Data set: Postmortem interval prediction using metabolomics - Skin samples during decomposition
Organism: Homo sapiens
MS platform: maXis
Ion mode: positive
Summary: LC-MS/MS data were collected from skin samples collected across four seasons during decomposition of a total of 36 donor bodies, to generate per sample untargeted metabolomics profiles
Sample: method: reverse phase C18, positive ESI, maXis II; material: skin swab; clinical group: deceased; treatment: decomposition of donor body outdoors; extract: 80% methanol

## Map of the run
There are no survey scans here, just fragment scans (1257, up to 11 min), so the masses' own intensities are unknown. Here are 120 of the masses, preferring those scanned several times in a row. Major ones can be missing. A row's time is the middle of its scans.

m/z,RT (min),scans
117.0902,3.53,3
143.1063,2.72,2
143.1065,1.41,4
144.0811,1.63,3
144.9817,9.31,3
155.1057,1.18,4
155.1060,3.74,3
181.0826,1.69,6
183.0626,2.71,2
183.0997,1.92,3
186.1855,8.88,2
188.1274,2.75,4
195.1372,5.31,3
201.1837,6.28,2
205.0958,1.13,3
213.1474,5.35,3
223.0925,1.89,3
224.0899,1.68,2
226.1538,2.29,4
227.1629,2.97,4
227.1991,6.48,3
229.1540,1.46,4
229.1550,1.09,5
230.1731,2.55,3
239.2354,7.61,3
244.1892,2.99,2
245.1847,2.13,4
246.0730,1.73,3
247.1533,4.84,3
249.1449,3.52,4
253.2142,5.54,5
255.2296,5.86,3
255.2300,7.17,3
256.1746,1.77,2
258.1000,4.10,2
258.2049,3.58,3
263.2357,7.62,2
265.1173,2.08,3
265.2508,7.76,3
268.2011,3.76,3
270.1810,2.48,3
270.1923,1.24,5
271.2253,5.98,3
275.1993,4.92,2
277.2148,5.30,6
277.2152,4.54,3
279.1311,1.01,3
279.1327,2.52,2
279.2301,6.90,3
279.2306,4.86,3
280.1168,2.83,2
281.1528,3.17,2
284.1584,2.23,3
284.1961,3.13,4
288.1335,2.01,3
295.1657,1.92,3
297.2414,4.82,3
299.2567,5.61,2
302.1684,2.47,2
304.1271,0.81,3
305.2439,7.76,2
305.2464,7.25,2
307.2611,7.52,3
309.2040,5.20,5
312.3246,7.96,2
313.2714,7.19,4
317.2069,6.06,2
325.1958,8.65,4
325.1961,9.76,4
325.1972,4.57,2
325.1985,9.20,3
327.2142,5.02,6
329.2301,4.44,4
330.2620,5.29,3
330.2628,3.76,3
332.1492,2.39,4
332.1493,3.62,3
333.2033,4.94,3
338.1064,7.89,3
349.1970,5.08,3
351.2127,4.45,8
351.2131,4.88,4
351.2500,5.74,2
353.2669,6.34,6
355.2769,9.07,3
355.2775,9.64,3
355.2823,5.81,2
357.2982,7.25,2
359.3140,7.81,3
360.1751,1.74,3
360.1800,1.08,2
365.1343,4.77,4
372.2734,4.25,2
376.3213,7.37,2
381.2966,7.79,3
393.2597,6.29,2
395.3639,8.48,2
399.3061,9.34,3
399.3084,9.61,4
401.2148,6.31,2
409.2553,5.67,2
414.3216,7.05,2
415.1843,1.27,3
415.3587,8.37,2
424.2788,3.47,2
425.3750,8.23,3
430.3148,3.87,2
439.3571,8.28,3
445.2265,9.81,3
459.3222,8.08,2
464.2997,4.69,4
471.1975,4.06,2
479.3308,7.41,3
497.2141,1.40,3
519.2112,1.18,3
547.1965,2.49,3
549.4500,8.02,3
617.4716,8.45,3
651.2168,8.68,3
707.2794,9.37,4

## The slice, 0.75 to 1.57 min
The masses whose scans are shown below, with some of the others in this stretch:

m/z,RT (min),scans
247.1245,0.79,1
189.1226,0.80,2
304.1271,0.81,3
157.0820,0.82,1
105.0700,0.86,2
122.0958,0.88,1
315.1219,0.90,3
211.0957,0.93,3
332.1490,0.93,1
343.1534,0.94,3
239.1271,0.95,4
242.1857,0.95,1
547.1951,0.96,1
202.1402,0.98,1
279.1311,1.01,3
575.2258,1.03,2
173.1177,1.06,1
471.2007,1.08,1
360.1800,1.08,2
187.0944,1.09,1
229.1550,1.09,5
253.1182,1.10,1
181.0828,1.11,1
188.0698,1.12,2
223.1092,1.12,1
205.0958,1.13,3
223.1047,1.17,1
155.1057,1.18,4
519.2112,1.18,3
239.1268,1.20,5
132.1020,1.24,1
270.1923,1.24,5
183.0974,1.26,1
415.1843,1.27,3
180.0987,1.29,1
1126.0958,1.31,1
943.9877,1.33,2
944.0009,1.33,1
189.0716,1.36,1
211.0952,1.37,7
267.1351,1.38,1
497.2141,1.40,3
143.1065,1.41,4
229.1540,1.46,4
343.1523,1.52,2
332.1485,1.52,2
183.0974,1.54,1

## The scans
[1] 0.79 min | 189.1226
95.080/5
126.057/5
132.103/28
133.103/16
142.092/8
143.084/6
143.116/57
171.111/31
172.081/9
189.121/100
Likely Gly-Leu, CC(C)CC(NC(=O)CN)C(=O)O or a close isomer (C8H16N2O3, [M+H]+). Class: Carboxylic acids and derivatives. This scan alone may not settle the call.
Peak assignments:
- 132.103 = C6H14NO2+
- 143.116 = C7H15N2O+
- 171.111 = C8H15N2O2+
- 189.121 = precursor

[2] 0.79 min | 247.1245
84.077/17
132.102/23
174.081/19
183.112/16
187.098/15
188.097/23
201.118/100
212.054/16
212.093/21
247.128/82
Unassigned.

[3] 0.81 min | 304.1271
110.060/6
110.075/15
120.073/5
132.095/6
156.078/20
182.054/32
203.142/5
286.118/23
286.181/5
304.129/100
Ion C15H18N3O4+, likely [M+H]+ of C15H17N3O4; structure open. Class: Carboxylic acids and derivatives. This scan alone may not settle the call.
Peak assignments:
- 110.060 = C6H8NO+
- 156.078 = C6H10N3O2+
- 182.054 = C7H8N3O3+
- 286.118 = C15H16N3O3+
- 304.129 = precursor
Possible structures for C15H17N3O4 [M+H]+ (probability):
- O=C(CC(O)c1ccccc1)NC(Cc1cnc[nH]1)C(=O)O (in silico) (14%)
- other (86%)

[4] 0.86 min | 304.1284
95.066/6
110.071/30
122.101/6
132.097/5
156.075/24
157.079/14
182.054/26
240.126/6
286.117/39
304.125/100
Neutral losses: H2O to 286.117.

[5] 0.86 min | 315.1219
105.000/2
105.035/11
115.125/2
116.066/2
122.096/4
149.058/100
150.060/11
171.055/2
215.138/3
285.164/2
[M+H]+ of C18H18O5, probably Diethylene glycol dibenzoate, O=C(OCCOCCOC(=O)c1ccccc1)c1ccccc1. This scan alone may not settle the call.
Peak assignments:
- 105.035 = C7H5O+ benzoyl
- 149.058 = C9H9O2+ (piece *CCOC(=O)c1ccccc1)
Possible structures for C18H18O5 [M+H]+ (probability):
- Diethylene glycol dibenzoate, O=C(OCCOCCOC(=O)c1ccccc1)c1ccccc1 (87%)
- other (13%)

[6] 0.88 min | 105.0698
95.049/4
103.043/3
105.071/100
Tentative composition C8H9+. This ion alone may not settle the call.

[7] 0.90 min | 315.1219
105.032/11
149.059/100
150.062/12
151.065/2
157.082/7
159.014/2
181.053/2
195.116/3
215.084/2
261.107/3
[M+H]+ of C18H18O5, probably Diethylene glycol dibenzoate, O=C(OCCOCCOC(=O)c1ccccc1)c1ccccc1. This scan alone may not settle the call.
Peak assignments:
- 149.059 = C9H9O2+ (piece *CCOC(=O)c1ccccc1)
Possible structures for C18H18O5 [M+H]+ (probability):
- Diethylene glycol dibenzoate, O=C(OCCOCCOC(=O)c1ccccc1)c1ccccc1 (85%)
- other (15%)

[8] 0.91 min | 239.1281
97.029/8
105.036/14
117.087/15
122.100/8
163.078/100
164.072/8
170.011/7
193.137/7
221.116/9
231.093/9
Tentative composition C13H19O4+. Much of the strong signal is not assigned to this ion.

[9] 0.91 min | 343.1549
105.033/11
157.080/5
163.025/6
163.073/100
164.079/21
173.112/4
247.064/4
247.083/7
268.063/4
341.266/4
Tentative composition C20H23O5+. Much of the strong signal is not assigned to this ion.

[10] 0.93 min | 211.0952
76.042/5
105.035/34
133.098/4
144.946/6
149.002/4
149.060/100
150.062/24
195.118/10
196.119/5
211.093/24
[M+H]+ of C11H14O4, probably 2-(2-Hydroxyethoxy)ethyl benzoate, O=C(OCCOCCO)c1ccccc1. Class: Benzene and substituted derivatives. This scan alone may not settle the call.
Peak assignments:
- 105.035 = C7H5O+ benzoyl
- 149.060 = C9H9O2+ (piece *CCOC(=O)c1ccccc1)
Possible structures for C11H14O4 [M+H]+ (probability):
- 2-(2-Hydroxyethoxy)ethyl benzoate, O=C(OCCOCCO)c1ccccc1 (74%)
- other (26%)

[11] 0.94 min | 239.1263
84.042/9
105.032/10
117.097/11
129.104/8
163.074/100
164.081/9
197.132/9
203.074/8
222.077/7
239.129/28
Ion C13H19O4+, likely [M+H]+ of C13H18O4; structure open. Class: Benzene and substituted derivatives. This scan alone may not settle the call.
Peak assignments:
- 105.032 = C7H5O+
- 163.074 = C10H11O2+
- 239.129 = precursor
Possible structures for C13H18O4 [M+H]+ (probability):
- 1-(2-hydroxypropoxy)propan-2-yl benzoate, CC(O)COCC(C)OC(=O)c1ccccc1 (17%)
- 1-(1-hydroxypropan-2-yloxy)propan-2-yl benzoate, CC(CO)OCC(C)OC(=O)c1ccccc1 (8%)
- 2-(2-hydroxypropoxy)propyl benzoate, CC(O)COC(C)COC(=O)c1ccccc1 (8%)
- 3-(3-hydroxypropoxy)propyl benzoate, O=C(OCCCOCCCO)c1ccccc1 (5%)
- 2-(1-hydroxypropan-2-yloxy)propyl benzoate, CC(CO)OC(C)COC(=O)c1ccccc1 (4%)
- other (58%)

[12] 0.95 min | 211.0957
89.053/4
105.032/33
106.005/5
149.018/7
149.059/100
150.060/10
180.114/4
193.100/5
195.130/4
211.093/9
[M+H]+ of C11H14O4, probably 2-(2-Hydroxyethoxy)ethyl benzoate, O=C(OCCOCCO)c1ccccc1. Class: Benzene and substituted derivatives. This scan alone may not settle the call.
Peak assignments:
- 105.032 = C7H5O+ benzoyl
- 149.059 = C9H9O2+ (piece *CCOC(=O)c1ccccc1)
Possible structures for C11H14O4 [M+H]+ (probability):
- 2-(2-Hydroxyethoxy)ethyl benzoate, O=C(OCCOCCO)c1ccccc1 (77%)
- other (23%)

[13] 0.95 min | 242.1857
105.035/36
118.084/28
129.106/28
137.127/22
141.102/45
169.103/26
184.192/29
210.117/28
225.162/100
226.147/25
Neutral losses: NH3 to 225.162. Formula candidates: C12H24N3O2+, score 0.64. The first would be C12H23N3O2 as [M+H]+. Under C12H24N3O2+: assigned product ions: 225.162 C12H21N2O2+, 141.102 C7H13N2O+, 105.035 C7H5O+.

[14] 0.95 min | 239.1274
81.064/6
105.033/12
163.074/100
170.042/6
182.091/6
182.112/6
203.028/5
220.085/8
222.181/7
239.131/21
Ion C13H19O4+, likely [M+H]+ of C13H18O4; structure open. This scan alone may not settle the call.
Peak assignments:
- 105.033 = C7H5O+
- 163.074 = C10H11O2+

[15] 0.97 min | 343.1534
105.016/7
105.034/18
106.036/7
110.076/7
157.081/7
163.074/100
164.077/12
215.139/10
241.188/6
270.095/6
[M+H]+ of C20H22O5; best candidate, uncertain: Di(propylene glycol) dibenzoate, CC(COCC(C)OC(=O)c1ccccc1)OC(=O)c1ccccc1.
Peak assignments:
- 105.034 = C7H5O+
- 163.074 = C10H11O2+
Possible structures for C20H22O5 [M+H]+ (probability):
- Di(propylene glycol) dibenzoate, CC(COCC(C)OC(=O)c1ccccc1)OC(=O)c1ccccc1 (60%)
- 2-(2-benzoyloxypropoxy)propyl benzoate, CC(COC(=O)c1ccccc1)OCC(C)OC(=O)c1ccccc1 (9%)
- 3-(3-benzoyloxypropoxy)propyl benzoate, O=C(OCCCOCCCOC(=O)c1ccccc1)c1ccccc1 (5%)
- other (26%)

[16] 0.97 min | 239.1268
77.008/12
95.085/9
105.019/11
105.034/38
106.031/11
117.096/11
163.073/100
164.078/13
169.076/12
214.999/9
The ion is C13H19O4+. This scan alone may not settle the call. Much of the strong signal is not assigned to this ion.

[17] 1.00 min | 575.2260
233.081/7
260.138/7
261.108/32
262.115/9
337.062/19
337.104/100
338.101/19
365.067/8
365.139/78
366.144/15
Ion C31H36NaO9+, likely [M+Na]+ of C31H36O9; structure open.
Peak assignments:
- 233.081 = C13H13O4+
- 261.108 = C13H18NaO4+

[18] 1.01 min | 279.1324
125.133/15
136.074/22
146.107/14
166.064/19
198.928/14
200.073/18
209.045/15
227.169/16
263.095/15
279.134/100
Tentative composition C14H19N2O4+. This scan alone may not settle the call.

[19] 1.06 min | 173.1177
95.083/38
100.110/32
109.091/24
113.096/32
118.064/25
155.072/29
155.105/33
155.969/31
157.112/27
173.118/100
Tentative composition C9H17O3+. This scan alone may not settle the call.

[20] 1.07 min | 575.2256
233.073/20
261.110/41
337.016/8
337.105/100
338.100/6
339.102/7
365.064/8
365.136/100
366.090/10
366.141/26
Ion C31H36NaO9+, likely [M+Na]+ of C31H36O9; structure open. This scan alone may not settle the call.

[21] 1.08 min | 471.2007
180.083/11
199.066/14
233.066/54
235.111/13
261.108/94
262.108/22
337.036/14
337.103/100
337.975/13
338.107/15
Ion C24H32NaO8+, likely [M+Na]+ of C24H32O8; structure open. This scan alone may not settle the call.
Peak assignments:
- 233.066 = C9H13O7+
- 261.108 = C13H18NaO4+
- 337.103 = C18H18NaO5+

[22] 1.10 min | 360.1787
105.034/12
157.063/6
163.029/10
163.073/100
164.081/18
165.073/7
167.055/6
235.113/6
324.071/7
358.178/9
The ion is C20H26NO5+. This scan alone may not settle the call. Much of the strong signal is not assigned to this ion.

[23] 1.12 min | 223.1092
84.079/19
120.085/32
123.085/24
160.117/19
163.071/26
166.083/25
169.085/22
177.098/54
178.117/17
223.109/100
Tentative composition C11H15N2O3+. Much of the strong signal is not assigned to this ion.

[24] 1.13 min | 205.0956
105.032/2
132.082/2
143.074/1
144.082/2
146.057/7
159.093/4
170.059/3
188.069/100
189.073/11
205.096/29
The ion is C11H13N2O2+. Class: Indoles and derivatives.
Peak assignments:
- 159.093 = C10H11N2+
- 188.069 = C11H10NO2+
- 205.096 = precursor

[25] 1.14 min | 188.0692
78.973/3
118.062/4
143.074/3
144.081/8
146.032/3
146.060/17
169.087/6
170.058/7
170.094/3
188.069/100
The ion is C11H10NO2+.

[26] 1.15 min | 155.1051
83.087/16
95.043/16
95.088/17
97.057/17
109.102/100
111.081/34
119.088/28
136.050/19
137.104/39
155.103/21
Tentative composition C9H15O2+.

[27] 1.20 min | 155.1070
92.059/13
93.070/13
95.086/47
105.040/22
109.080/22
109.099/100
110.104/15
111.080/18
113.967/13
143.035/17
Tentative composition C9H15O2+.

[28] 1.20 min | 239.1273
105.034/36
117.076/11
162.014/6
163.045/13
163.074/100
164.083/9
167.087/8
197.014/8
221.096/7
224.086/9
Ion C13H19O4+, likely [M+H]+ of C13H18O4; structure open. Class: Benzene and substituted derivatives. This scan alone may not settle the call.
Peak assignments:
- 105.034 = C7H5O+
- 163.074 = C10H11O2+
- 167.087 = C13H11+
Possible structures for C13H18O4 [M+H]+ (probability):
- 3-(3-hydroxypropoxy)propyl benzoate, O=C(OCCCOCCCO)c1ccccc1 (14%)
- 1-(2-hydroxypropoxy)propan-2-yl benzoate, CC(O)COCC(C)OC(=O)c1ccccc1 (7%)
- 1-(1-hydroxypropan-2-yloxy)propan-2-yl benzoate, CC(CO)OCC(C)OC(=O)c1ccccc1 (5%)
- 2-(2-hydroxypropoxy)propyl benzoate, CC(O)COC(C)COC(=O)c1ccccc1 (5%)
- other (69%)

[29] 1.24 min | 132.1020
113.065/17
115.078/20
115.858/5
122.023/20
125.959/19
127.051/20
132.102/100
Tentative composition C6H14NO2+.

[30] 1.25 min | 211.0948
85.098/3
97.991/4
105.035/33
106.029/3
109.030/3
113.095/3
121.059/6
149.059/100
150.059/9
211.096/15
[M+H]+ of C11H14O4, probably 2-(2-Hydroxyethoxy)ethyl benzoate, O=C(OCCOCCO)c1ccccc1. Class: Benzene and substituted derivatives. This scan alone may not settle the call.
Peak assignments:
- 105.035 = C7H5O+ benzoyl
- 149.059 = C9H9O2+ (piece *CCOC(=O)c1ccccc1)
- 211.096 = precursor
Possible structures for C11H14O4 [M+H]+ (probability):
- 2-(2-Hydroxyethoxy)ethyl benzoate, O=C(OCCOCCO)c1ccccc1 (76%)
- other (24%)

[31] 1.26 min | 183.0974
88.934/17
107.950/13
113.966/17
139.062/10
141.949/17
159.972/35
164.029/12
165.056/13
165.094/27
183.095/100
Likely inorganic or metal-containing ion. This scan alone may not settle the call.

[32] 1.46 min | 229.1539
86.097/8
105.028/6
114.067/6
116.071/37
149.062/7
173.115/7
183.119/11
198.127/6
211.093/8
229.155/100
Low-mass fragments fit 116.071 C5H10NO2+, 86.097 C5H12N+. Formula candidates: C11H21N2O3+, score 0.12.

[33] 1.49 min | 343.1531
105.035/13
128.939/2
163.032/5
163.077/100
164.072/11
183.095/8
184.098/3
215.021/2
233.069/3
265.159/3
[M+H]+ of C20H22O5; best candidate, uncertain: Di(propylene glycol) dibenzoate, CC(COCC(C)OC(=O)c1ccccc1)OC(=O)c1ccccc1. This scan alone may not settle the call.
Peak assignments:
- 105.035 = C7H5O+
- 163.077 = C10H11O2+
Possible structures for C20H22O5 [M+H]+ (probability):
- Di(propylene glycol) dibenzoate, CC(COCC(C)OC(=O)c1ccccc1)OC(=O)c1ccccc1 (54%)
- 2-(2-benzoyloxypropoxy)propyl benzoate, CC(COC(=O)c1ccccc1)OCC(C)OC(=O)c1ccccc1 (18%)
- 3-(3-benzoyloxypropoxy)propyl benzoate, O=C(OCCCOCCCOC(=O)c1ccccc1)c1ccccc1 (6%)
- 2-(1-benzoyloxypropan-2-yloxy)propyl benzoate, CC(COC(=O)c1ccccc1)OC(C)COC(=O)c1ccccc1 (6%)
- other (16%)

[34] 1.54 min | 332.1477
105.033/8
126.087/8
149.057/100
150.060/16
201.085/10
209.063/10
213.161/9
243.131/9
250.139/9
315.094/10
Tentative composition C18H22NO5+. This scan alone may not settle the call. Much of the strong signal is not assigned to this ion.

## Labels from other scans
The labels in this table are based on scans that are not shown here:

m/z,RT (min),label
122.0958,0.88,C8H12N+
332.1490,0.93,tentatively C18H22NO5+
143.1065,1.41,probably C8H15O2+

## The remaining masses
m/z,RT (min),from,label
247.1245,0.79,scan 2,unassigned
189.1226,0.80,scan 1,"likely Gly-Leu or an isomer, C8H16N2O3 [M+H]+"
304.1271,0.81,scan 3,probably C15H17N3O4 [M+H]+
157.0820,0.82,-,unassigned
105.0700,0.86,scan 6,tentatively C8H9+
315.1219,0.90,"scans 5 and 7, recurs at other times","likely Diethylene glycol dibenzoate, C18H18O5 [M+H]+, usually a lab contaminant (perhaps background, or a peak's tail)"
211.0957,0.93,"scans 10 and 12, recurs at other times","likely 2-(2-Hydroxyethoxy)ethyl benzoate, C11H14O4 [M+H]+, usually a lab contaminant (perhaps background, or a peak's tail)"
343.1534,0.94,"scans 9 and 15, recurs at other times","tentatively Di(propylene glycol) dibenzoate, C20H22O5 [M+H]+, usually a lab contaminant (perhaps background, or a peak's tail)"
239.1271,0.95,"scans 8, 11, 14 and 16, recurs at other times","probably C13H18O4 [M+H]+ (perhaps background, or a peak's tail)"
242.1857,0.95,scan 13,unassigned
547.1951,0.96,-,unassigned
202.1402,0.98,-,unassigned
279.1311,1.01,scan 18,tentatively C14H19N2O4+
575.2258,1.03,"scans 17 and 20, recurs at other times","probably C31H36O9 [M+Na]+ (perhaps background, or a peak's tail)"
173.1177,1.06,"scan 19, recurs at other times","tentatively C9H17O3+ (perhaps background, or a peak's tail)"
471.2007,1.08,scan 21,probably C24H32O8 [M+Na]+
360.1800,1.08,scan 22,probably C20H26NO5+ (the spectrum may be mixed)
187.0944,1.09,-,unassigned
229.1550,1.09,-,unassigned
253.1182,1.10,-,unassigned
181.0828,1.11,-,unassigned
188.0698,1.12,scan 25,probably C11H10NO2+
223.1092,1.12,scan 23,tentatively C11H15N2O3+ (the spectrum may be mixed)
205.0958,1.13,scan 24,C11H13N2O2+
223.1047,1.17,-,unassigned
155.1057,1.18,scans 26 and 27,tentatively C9H15O2+
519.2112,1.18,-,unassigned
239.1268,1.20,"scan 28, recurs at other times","probably C13H18O4 [M+H]+ (perhaps background, or a peak's tail)"
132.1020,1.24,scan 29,tentatively C6H14NO2+
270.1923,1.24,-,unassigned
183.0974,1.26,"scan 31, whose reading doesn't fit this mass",unassigned
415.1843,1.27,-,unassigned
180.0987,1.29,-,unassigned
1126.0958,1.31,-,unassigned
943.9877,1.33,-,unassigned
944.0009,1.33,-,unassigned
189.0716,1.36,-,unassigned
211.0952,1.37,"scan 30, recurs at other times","likely 2-(2-Hydroxyethoxy)ethyl benzoate, C11H14O4 [M+H]+, usually a lab contaminant (perhaps background, or a peak's tail)"
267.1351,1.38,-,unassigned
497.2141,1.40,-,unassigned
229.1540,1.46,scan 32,unassigned
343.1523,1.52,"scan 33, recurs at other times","tentatively Di(propylene glycol) dibenzoate, C20H22O5 [M+H]+, usually a lab contaminant (perhaps background, or a peak's tail)"
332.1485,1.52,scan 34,tentatively C18H22NO5+ (the spectrum may be mixed)
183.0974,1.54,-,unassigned